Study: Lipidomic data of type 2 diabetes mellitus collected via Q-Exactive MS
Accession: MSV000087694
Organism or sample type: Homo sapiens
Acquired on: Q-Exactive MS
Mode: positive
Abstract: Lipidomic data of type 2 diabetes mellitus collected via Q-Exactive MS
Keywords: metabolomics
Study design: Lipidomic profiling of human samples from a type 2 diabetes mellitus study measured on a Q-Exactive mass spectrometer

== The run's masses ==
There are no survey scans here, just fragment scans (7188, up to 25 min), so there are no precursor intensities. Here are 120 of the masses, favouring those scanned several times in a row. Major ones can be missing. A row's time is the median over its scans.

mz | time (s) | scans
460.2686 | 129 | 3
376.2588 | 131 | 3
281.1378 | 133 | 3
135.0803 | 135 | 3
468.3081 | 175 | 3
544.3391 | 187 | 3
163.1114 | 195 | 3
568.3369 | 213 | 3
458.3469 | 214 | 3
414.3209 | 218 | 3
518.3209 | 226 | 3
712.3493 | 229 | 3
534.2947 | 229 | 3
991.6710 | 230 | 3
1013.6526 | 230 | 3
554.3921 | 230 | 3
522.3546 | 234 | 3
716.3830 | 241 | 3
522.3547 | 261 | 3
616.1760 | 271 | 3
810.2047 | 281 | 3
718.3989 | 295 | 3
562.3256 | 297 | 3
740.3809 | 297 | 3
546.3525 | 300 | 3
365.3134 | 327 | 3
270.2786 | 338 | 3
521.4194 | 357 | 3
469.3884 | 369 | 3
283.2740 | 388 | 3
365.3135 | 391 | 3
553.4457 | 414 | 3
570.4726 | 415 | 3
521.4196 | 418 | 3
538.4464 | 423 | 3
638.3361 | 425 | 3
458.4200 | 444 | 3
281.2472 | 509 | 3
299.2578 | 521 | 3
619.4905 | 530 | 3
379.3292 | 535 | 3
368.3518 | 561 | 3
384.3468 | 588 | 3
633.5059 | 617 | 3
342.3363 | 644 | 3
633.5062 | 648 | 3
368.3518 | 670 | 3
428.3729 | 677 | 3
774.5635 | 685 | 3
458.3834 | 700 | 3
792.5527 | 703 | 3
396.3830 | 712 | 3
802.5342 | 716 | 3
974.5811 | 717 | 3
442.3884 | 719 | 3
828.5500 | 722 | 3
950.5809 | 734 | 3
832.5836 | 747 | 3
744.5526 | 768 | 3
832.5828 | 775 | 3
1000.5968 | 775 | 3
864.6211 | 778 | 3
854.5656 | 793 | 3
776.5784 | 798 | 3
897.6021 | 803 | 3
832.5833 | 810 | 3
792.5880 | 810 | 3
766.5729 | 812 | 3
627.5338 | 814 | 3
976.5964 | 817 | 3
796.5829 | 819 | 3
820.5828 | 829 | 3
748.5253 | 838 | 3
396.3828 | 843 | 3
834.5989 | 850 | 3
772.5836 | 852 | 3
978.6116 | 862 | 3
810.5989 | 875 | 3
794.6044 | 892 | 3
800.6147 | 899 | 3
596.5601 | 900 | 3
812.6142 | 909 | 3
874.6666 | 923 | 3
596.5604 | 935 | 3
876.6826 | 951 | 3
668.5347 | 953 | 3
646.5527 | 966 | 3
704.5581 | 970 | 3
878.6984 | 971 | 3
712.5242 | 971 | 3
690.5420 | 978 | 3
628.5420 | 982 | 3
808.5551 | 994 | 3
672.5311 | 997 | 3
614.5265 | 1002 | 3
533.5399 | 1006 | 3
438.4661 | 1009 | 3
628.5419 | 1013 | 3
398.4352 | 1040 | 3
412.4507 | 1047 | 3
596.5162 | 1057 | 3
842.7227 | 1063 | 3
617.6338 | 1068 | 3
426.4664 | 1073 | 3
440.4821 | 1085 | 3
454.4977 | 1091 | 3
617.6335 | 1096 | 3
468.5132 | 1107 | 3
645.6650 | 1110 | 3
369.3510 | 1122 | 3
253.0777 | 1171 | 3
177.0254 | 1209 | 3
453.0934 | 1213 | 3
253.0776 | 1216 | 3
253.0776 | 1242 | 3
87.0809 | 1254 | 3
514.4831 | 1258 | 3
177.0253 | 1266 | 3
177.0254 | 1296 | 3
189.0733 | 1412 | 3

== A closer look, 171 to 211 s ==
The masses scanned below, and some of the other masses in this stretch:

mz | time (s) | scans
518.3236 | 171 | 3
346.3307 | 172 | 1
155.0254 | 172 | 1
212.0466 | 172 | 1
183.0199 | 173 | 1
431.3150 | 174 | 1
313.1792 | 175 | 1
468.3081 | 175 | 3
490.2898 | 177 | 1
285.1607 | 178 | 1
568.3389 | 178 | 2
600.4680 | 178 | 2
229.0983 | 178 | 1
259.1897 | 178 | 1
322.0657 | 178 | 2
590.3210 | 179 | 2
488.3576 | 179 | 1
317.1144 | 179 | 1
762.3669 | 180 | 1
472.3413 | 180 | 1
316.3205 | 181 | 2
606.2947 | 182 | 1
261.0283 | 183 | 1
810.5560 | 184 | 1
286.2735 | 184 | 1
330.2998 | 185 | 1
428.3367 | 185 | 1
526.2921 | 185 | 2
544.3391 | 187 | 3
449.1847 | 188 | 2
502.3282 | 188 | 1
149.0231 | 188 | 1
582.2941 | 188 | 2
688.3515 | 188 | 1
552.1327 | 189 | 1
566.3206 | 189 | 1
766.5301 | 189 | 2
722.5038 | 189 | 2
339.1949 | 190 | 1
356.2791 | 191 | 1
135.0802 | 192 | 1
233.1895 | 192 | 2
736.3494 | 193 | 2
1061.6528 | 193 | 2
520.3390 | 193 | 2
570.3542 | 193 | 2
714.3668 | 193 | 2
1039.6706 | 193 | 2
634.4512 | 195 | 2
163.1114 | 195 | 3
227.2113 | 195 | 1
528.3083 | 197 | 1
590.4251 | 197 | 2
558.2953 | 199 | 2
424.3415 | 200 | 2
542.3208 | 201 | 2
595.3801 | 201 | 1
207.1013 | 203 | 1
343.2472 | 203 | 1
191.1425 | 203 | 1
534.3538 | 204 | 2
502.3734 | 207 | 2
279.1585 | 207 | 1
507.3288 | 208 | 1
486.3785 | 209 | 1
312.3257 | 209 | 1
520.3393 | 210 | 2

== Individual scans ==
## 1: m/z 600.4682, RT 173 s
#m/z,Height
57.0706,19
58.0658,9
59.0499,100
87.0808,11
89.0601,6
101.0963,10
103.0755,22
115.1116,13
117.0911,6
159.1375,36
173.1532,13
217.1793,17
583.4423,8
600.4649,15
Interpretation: C30H66NO10+; most likely C30H62O10 as [M+NH4]+. No structure assigned. Class: Organooxygen compounds.
Fragment ions:
- 57.0706 C4H9+
- 59.0499 C3H7O+
- 87.0808 C5H11O+
- 89.0601 C4H9O2+
- 101.0963 C6H13O+
- 103.0755 C5H11O2+
- 115.1116 C7H15O+
- 117.0911 C6H13O2+
- 159.1375 C9H19O2+
- 173.1532 C10H21O2+
- 217.1793 C12H25O3+
- 583.4423 C30H63O10+ (NH3 lost)
- 600.4649 C30H66NO10+ (precursor)

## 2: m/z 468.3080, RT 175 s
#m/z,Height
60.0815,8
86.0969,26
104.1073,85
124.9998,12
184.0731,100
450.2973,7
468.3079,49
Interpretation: Lipid: LPC 14:0 (C22H46NO7P, [M+H]+).
Fragment ions:
- 60.0815 C3H10N+
- 86.0969 C5H12N+
- 104.1073 C5H14NO+
- 124.9998 C2H6O4P+
- 184.0731 C5H15NO4P+
- 468.3079 C22H47NO7P+ (precursor)

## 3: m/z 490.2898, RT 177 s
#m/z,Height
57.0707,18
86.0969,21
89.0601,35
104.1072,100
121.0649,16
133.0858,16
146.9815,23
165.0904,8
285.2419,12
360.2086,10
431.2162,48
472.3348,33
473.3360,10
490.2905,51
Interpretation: Comes out with scan 2, and together they fit one molecule, C22H46NO7P, as [M+H]+ there and [M+Na]+ here. A weak lead: LPC 14:0, C22H46NO7P, [M+Na]+.
Fragment ions:
- 57.0707 C4H9+
- 86.0969 C5H12N+
- 89.0601 C4H9O2+
- 104.1072 C5H14NO+
- 121.0649 C8H9O+
- 133.0858 C6H13O3+
- 146.9815 C2H5NaO4P+
- 165.0904 C10H13O2+
- 490.2905 C22H46NNaO7P+ (precursor)

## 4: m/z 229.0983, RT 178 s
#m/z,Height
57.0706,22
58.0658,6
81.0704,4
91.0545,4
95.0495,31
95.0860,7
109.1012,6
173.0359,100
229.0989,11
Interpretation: C11H18O3P+; most likely C11H17O3P as [M+H]+. No structure assigned. Class: Benzene and substituted derivatives.
Ranked candidates for C11H17O3P [M+H]+:
- (4-tert-butylphenoxy)-methylphosphinic acid, CC(C)(C)c1ccc(OP(C)(=O)O)cc1 0.10
- [butoxy(methyl)phosphoryl]oxybenzene, CCCCOP(C)(=O)Oc1ccccc1 0.05
- not listed 0.85
Fragment ions:
- 57.0706 C4H9+ (C7H9O3P lost)
- 81.0704 C6H9+ (C5H9O3P lost)
- 91.0545 C7H7+ (C4H11O3P lost)
- 95.0860 C7H11+ (C4H7O3P lost)
- 109.1012 C8H13+ (C3H5O3P lost)
- 173.0359 C7H10O3P+ (C4H8 lost)
- 229.0989 C11H18O3P+ (precursor)

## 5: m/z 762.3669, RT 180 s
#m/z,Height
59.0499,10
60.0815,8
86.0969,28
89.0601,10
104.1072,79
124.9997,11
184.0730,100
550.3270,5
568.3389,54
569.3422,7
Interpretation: By mass alone: 104.1072 C5H14NO+, 89.0601 C4H9O2+, 86.0969 C5H12N+. Often a marker: 104.1072 (choline); isomers are possible. Formula: undetermined. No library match.

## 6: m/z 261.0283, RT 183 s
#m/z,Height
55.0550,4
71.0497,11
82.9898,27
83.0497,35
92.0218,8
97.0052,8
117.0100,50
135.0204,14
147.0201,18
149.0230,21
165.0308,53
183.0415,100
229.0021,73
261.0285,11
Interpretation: Probably not a sample metabolite as such: calcium adduct ion, CaC8H13O7+.

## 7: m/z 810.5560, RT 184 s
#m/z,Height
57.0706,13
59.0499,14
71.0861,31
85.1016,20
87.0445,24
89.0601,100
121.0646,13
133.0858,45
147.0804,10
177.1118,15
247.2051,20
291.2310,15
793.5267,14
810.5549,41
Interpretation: Tentatively CCCCCCCCCc1ccc(OCCOCCOCCOCCOCCOCCOCCOCCOCCOCCOCCOCCOCCO)cc1 or a related isomer (C41H76O14, [M+NH4]+).
Ranked candidates for C41H76O14 [M+NH4]+:
- CCCCCCCCCc1ccc(OCCOCCOCCOCCOCCOCCOCCOCCOCCOCCOCCOCCOCCO)cc1 0.23
- CCCCCCC(C)(C)c1ccc(OCCOCCOCCOCCOCCOCCOCCOCCOCCOCCOCCOCCOCCO)cc1 0.05
- CCC(C)CCC(CC)c1ccc(OCCOCCOCCOCCOCCOCCOCCOCCOCCOCCOCCOCCOCCO)cc1 0.05
- CCCCCC(C)(CC)c1ccc(OCCOCCOCCOCCOCCOCCOCCOCCOCCOCCOCCOCCOCCO)cc1 0.03
- not listed 0.64
Fragment ions:
- 57.0706 C4H9+
- 59.0499 C3H7O+
- 71.0861 C5H11+
- 85.1016 C6H13+
- 87.0445 C4H7O2+
- 89.0601 C4H9O2+
- 121.0646 C8H9O+
- 133.0858 C6H13O3+
- 147.0804 C10H11O+
- 177.1118 C8H17O4+
- 810.5549 C41H80NO14+ (precursor)

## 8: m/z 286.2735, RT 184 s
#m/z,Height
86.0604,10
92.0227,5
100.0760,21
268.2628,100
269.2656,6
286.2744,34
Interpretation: C17H36NO2+; most likely C17H35NO2 as [M+H]+. No structure assigned.

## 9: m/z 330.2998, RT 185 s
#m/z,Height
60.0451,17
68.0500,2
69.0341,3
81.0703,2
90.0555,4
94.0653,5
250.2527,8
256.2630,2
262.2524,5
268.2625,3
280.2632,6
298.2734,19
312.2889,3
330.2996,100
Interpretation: C19H40NO3+; most likely C19H39NO3 as [M+H]+. No structure assigned.
Fragment ions:
- 60.0451 C2H6NO+
- 68.0500 C4H6N+
- 69.0341 C4H5O+
- 81.0703 C6H9+
- 90.0555 C3H8NO2+
- 94.0653 C6H8N+
- 250.2527 C17H32N+
- 256.2630 C16H34NO+ (C3H6O2 lost)
- 280.2632 C18H34NO+
- 330.2996 C19H40NO3+ (precursor)

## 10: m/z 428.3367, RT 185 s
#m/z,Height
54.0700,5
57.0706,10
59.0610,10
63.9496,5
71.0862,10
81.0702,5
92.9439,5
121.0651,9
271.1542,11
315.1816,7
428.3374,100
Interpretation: Ion formula C24H46NO5+; adduct and structure open. This scan alone may not settle the call.
Fragment ions:
- 57.0706 C4H9+
- 71.0862 C5H11+
- 81.0702 C6H9+
- 121.0651 C8H9O+
- 271.1542 C14H23O5+ (C10H23N lost)
- 428.3374 C24H46NO5+ (precursor)

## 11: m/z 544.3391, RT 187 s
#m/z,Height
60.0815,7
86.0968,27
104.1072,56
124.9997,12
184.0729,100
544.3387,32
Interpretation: A weak lead: LPC 20:4, C28H50NO7P, [M+H]+.
Fragment ions:
- 60.0815 C3H10N+
- 86.0968 C5H12N+
- 104.1072 C5H14NO+
- 124.9997 C2H6O4P+
- 184.0729 C5H15NO4P+
- 544.3387 C28H51NO7P+ (precursor)

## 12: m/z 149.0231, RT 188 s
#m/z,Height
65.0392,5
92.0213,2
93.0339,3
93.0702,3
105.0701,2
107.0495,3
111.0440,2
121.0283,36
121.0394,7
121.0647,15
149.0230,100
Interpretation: Ion formula C8H5O3+; adduct and structure open.
Fragment ions:
- 65.0392 C5H5+ (C3O3 lost)
- 93.0339 C6H5O+ (C2O2 lost)
- 121.0283 C7H5O2+ (CO lost)
- 149.0230 C8H5O3+ (precursor)

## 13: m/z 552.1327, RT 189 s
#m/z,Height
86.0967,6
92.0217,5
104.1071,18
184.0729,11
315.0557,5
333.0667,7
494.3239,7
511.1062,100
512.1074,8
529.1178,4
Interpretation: By mass alone: 104.1071 C5H14NO+, 86.0967 C5H12N+. Often a marker: 104.1071 (choline); isomers are possible. Formula: undetermined. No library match.

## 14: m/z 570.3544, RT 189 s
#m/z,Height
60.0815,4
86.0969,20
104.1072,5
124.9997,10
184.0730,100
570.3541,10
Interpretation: Lipid: LPC 22:5 (C30H52NO7P, [M+H]+).
Fragment ions:
- 60.0815 C3H10N+
- 86.0969 C5H12N+
- 104.1072 C5H14NO+
- 124.9997 C2H6O4P+
- 184.0730 C5H15NO4P+
- 570.3541 C30H53NO7P+ (precursor)

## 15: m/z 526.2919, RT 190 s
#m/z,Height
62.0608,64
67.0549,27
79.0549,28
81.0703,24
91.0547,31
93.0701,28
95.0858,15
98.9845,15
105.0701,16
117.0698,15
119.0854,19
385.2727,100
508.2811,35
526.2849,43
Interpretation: Level 3: LPE 22:6 | C27H44NO7P | [M+H]+. The chain is known only by its carbons and double bonds.
Fragment ions:
- 62.0608 C2H8NO+
- 67.0549 C5H7+
- 79.0549 C6H7+
- 81.0703 C6H9+
- 91.0547 C7H7+
- 93.0701 C7H9+
- 95.0858 C7H11+
- 98.9845 H4O4P+
- 105.0701 C8H9+
- 117.0698 C9H9+
- 119.0854 C9H11+

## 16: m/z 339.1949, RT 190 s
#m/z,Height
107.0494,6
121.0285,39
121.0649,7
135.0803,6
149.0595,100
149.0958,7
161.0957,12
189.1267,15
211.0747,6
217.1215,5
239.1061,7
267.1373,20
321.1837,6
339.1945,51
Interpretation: Ion formula C22H27O3+; adduct and structure open.
Fragment ions:
- 107.0494 C7H7O+
- 121.0285 C7H5O2+
- 121.0649 C8H9O+
- 135.0803 C9H11O+
- 149.0595 C9H9O2+ (C13H18O lost)
- 149.0958 C10H13O+ (C12H14O2 lost)
- 161.0957 C11H13O+ (C11H14O2 lost)
- 339.1945 C22H27O3+ (precursor)

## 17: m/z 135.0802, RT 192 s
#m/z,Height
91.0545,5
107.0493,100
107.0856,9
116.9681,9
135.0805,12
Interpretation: Ion formula C9H11O+; adduct and structure open.
Fragment ions:
- 91.0545 C7H7+ (C2H4O lost)
- 107.0493 C7H7O+ (C2H4 lost)
- 107.0856 C8H11+ (CO lost)
- 135.0805 C9H11O+ (precursor)

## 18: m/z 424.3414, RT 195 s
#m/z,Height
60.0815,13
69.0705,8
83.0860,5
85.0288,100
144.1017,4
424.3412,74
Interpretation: Ion formula C25H46NO4+; adduct and structure open. Class: Fatty Acyls.
Fragment ions:
- 60.0815 C3H10N+
- 69.0705 C5H9+
- 83.0860 C6H11+
- 85.0288 C4H5O2+
- 144.1017 C7H14NO2+
- 424.3412 C25H46NO4+ (precursor)

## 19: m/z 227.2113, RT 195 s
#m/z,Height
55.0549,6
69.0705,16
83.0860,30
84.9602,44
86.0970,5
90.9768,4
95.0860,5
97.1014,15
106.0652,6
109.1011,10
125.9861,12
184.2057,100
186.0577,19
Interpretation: C13H27N2O+; most likely C13H26N2O as [M+H]+. No structure assigned.
Fragment ions:
- 55.0549 C4H7+ (C9H20N2O lost)
- 69.0705 C5H9+ (C8H18N2O lost)
- 83.0860 C6H11+ (C7H16N2O lost)
- 86.0970 C5H12N+ (C8H15NO lost)
- 95.0860 C7H11+ (C6H16N2O lost)
- 97.1014 C7H13+ (C6H14N2O lost)
- 106.0652 C7H8N+
- 109.1011 C8H13+ (C5H14N2O lost)
- 184.2057 C12H26N+ (HNCO lost)

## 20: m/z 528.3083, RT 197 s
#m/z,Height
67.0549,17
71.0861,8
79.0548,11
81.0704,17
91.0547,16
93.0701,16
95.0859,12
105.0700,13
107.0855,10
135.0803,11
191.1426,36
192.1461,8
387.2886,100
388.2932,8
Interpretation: [M+H]+ of LPE 22:5, C27H46NO7P (rule-based lipid annotation).
Fragment ions:
- 67.0549 C5H7+
- 71.0861 C5H11+
- 79.0548 C6H7+
- 81.0704 C6H9+
- 91.0547 C7H7+
- 93.0701 C7H9+
- 95.0859 C7H11+
- 105.0700 C8H9+
- 107.0855 C8H11+
- 135.0803 C9H11O+
- 191.1426 C13H19O+

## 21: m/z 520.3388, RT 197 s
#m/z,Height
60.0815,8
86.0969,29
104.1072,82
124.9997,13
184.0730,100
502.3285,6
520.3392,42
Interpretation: LPC 18:2, C26H50NO7P, [M+H]+; lysophosphatidylcholine by its class-specific fragments.
Fragment ions:
- 60.0815 C3H10N+
- 86.0969 C5H12N+
- 104.1072 C5H14NO+
- 124.9997 C2H6O4P+
- 184.0730 C5H15NO4P+
- 520.3392 C26H51NO7P+ (precursor)

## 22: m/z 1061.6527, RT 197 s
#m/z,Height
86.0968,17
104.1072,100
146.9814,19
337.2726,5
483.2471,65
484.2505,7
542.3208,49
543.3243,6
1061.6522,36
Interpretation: Appears at about the same time as scan 21, and together they fit one molecule, C26H50NO7P, as [M+H]+ there and [2M+Na]+ here. The ion is then C52H100N2NaO14P2+.
Fragment ions:
- 86.0968 C5H12N+
- 104.1072 C5H14NO+
- 337.2726 C19H38NaO3+
- 1061.6522 C52H100N2NaO14P2+ (precursor)

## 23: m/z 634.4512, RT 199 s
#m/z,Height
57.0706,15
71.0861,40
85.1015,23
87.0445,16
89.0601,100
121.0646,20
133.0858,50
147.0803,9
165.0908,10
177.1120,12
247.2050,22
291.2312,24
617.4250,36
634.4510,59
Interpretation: Level 2: Nonoxynol-9 | C33H60O10 | [M+NH4]+ | CCCCCCCCCc1ccc(OCCOCCOCCOCCOCCOCCOCCOCCOCCO)cc1. Class: Benzenoids / Phenol ethers.
Fragment ions:
- 57.0706 C4H9+ (piece *CCCC)
- 71.0861 C5H11+ (piece *CCCCC)
- 85.1015 C6H13+ (piece *CCCCCC)
- 87.0445 C4H7O2+
- 89.0601 C4H9O2+ (piece *CCOCCO)
- 121.0646 C8H9O+
- 133.0858 C6H13O3+ (piece *CCOCCOCCO)
- 147.0803 C10H11O+
- 165.0908 C10H13O2+
- 177.1120 C8H17O4+ (piece *CCOCCOCCOCCO)
- 634.4510 C33H64NO10+ (precursor)

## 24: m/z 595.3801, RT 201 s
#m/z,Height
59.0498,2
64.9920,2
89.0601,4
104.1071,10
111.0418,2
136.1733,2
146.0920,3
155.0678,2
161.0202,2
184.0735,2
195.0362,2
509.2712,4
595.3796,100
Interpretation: Ion formula probably C31H56NaO9+. This ion alone may not settle the call.

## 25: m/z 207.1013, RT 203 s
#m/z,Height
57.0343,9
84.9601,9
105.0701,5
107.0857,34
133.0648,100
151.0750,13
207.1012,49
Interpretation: Ion formula C12H15O3+; adduct and structure open.
Fragment ions:
- 57.0343 C3H5O+ (C9H10O2 lost)
- 105.0701 C8H9+ (C4H6O3 lost)
- 107.0857 C8H11+ (C4H4O3 lost)
- 133.0648 C9H9O+ (C3H6O2 lost)
- 151.0750 C9H11O2+ (C3H4O lost)
- 207.1012 C12H15O3+ (precursor)

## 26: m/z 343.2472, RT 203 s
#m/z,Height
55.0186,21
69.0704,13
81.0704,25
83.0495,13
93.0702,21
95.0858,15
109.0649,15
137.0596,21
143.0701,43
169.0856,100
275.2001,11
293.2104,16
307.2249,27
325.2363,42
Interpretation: C19H35O5+; most likely C19H34O5 as [M+H]+. No structure assigned.
Fragment ions:
- 55.0186 C3H3O+
- 69.0704 C5H9+
- 81.0704 C6H9+
- 83.0495 C5H7O+
- 93.0702 C7H9+
- 95.0858 C7H11+
- 109.0649 C7H9O+
- 137.0596 C8H9O2+
- 143.0701 C7H11O3+
- 169.0856 C9H13O3+ (C10H22O2 lost)
- 275.2001 C18H27O2+

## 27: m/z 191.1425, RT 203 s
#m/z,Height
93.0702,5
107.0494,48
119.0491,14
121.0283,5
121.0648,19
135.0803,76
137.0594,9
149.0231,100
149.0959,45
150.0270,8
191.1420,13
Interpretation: Ion formula C13H19O+; adduct and structure open.
Fragment ions:
- 93.0702 C7H9+ (C6H10O lost)
- 107.0494 C7H7O+ (C6H12 lost)
- 119.0491 C8H7O+ (C5H12 lost)
- 121.0648 C8H9O+ (C5H10 lost)
- 135.0803 C9H11O+ (C4H8 lost)
- 149.0959 C10H13O+ (C3H6 lost)
- 191.1420 C13H19O+ (precursor)

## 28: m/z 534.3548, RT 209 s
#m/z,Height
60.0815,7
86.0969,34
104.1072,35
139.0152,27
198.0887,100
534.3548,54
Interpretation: C27H53NO7P+; most likely C27H53NO7P as [M]+. No structure assigned. Class: Glycerophospholipids.
Ranked candidates for C27H53NO7P [M]+:
- CCCCCC=CCC=CCCCCCCCC(=O)OCC(O)COP(=O)(OC)OCC[N+](C)(C)C (in silico) 0.16
- CCCCCC=CCC=CCCCCCCCC(=O)OC(CO)COP(=O)(OC)OCC[N+](C)(C)C (in silico) 0.04
- not listed 0.80
Fragment ions:
- 60.0815 C3H10N+
- 86.0969 C5H12N+
- 104.1072 C5H14NO+
- 139.0152 C3H8O4P+
- 198.0887 C6H17NO4P+
- 534.3548 C27H53NO7P+ (precursor)

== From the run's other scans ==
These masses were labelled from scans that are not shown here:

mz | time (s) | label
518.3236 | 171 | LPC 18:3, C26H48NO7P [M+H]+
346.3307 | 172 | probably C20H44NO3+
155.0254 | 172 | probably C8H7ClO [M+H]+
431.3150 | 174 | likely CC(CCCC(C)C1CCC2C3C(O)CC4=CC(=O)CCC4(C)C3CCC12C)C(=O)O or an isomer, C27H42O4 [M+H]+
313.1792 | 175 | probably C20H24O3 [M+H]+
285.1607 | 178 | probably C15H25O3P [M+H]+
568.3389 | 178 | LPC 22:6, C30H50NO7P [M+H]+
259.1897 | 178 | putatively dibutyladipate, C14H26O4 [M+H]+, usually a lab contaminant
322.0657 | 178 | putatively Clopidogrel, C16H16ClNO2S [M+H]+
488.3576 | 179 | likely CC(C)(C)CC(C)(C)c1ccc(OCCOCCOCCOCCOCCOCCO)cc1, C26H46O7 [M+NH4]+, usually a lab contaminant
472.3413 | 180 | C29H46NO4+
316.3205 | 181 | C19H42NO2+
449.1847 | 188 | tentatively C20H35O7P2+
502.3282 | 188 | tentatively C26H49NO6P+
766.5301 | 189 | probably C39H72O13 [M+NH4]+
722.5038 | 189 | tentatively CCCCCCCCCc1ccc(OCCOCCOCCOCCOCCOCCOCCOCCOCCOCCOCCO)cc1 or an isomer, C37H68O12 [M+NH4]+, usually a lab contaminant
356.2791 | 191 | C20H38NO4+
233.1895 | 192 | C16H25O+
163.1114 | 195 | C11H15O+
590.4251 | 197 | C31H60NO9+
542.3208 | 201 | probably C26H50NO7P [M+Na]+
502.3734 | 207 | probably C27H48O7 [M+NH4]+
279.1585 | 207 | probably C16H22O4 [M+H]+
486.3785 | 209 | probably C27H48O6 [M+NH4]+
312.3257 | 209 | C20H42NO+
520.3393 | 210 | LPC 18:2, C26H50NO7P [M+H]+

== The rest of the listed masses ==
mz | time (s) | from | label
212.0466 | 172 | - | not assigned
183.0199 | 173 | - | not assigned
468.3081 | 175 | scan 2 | LPC 14:0, C22H46NO7P [M+H]+
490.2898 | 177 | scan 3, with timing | probably [M+Na]+ of the molecule that gives 468.3081 (LPC 14:0)
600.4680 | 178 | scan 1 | probably C30H62O10 [M+NH4]+
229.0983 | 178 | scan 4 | probably C11H17O3P [M+H]+
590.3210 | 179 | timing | probably [M+Na]+ of the molecule that gives 568.3389 (LPC 22:6)
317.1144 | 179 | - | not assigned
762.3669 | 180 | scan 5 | not assigned
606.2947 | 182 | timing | probably [M+K]+ of the molecule that gives 568.3389 (LPC 22:6)
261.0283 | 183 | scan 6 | probably a calcium adduct ion
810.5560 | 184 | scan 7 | tentatively CCCCCCCCCc1ccc(OCCOCCOCCOCCOCCOCCOCCOCCOCCOCCOCCOCCOCCO)cc1 or an isomer, C41H76O14 [M+NH4]+, usually a lab contaminant
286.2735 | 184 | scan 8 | probably C17H35NO2 [M+H]+
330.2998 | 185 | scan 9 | probably C19H39NO3 [M+H]+
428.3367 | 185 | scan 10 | probably C24H46NO5+
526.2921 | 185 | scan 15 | LPE 22:6, C27H44NO7P [M+H]+
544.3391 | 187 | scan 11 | tentatively LPC 20:4, C28H50NO7P [M+H]+
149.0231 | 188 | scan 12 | C8H5O3+
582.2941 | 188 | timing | probably [M+K]+ of the molecule that gives 544.3391 (tentatively LPC 20:4)
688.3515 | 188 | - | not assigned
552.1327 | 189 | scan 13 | not assigned
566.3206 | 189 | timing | probably [M+Na]+ of the molecule that gives 544.3391 (tentatively LPC 20:4)
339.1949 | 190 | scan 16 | C22H27O3+
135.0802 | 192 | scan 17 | C9H11O+
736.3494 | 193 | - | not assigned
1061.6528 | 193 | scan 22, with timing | probably [2M+Na]+ of the molecule that gives 520.3390 (LPC 18:2)
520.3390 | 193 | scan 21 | LPC 18:2, C26H50NO7P [M+H]+
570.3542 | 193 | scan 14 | LPC 22:5, C30H52NO7P [M+H]+
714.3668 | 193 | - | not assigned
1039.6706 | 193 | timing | probably [2M+H]+ of the molecule that gives 520.3390 (LPC 18:2)
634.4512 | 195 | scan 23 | putatively Nonoxynol-9, C33H60O10 [M+NH4]+, usually a lab contaminant
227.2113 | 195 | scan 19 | probably C13H26N2O [M+H]+
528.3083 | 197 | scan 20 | LPE 22:5, C27H46NO7P [M+H]+
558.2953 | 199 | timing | probably [M+K]+ of the molecule that gives 542.3208 (C26H50NO7P)
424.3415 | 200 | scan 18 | C25H46NO4+
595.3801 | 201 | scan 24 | tentatively C31H56NaO9+
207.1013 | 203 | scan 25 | C12H15O3+
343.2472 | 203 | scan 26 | probably C19H34O5 [M+H]+
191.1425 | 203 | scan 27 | C13H19O+
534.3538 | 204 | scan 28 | probably C27H53NO7P [M]+
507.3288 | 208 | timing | probably [M+Na]+ of the molecule that gives 502.3734 (C27H48O7)

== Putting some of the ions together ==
- At 175 s, 2 masses probably come from one molecule, LPC 14:0 (C22H46NO7P): 468.3081 [M+H]+ and 490.2898 [M+Na]+.
- At 178 s, 3 masses probably come from one molecule, LPC 22:6 (C30H50NO7P): 568.3389 [M+H]+, 590.3210 [M+Na]+ and 606.2947 [M+K]+.
- At 187 s, 3 masses probably come from one molecule, tentatively LPC 20:4 (C28H50NO7P): 544.3391 [M+H]+, 566.3206 [M+Na]+ and 582.2941 [M+K]+.
- At 193 s, 3 masses probably come from one molecule, LPC 18:2 (C26H50NO7P): 520.3390 [M+H]+, 1039.6706 [2M+H]+ and 1061.6528 [2M+Na]+.
- At 201 s, 2 masses probably come from one molecule, C26H50NO7P: 542.3208 [M+Na]+ and 558.2953 [M+K]+.
- At 207 s, 2 masses probably come from one molecule, C27H48O7: 502.3734 [M+NH4]+ and 507.3288 [M+Na]+.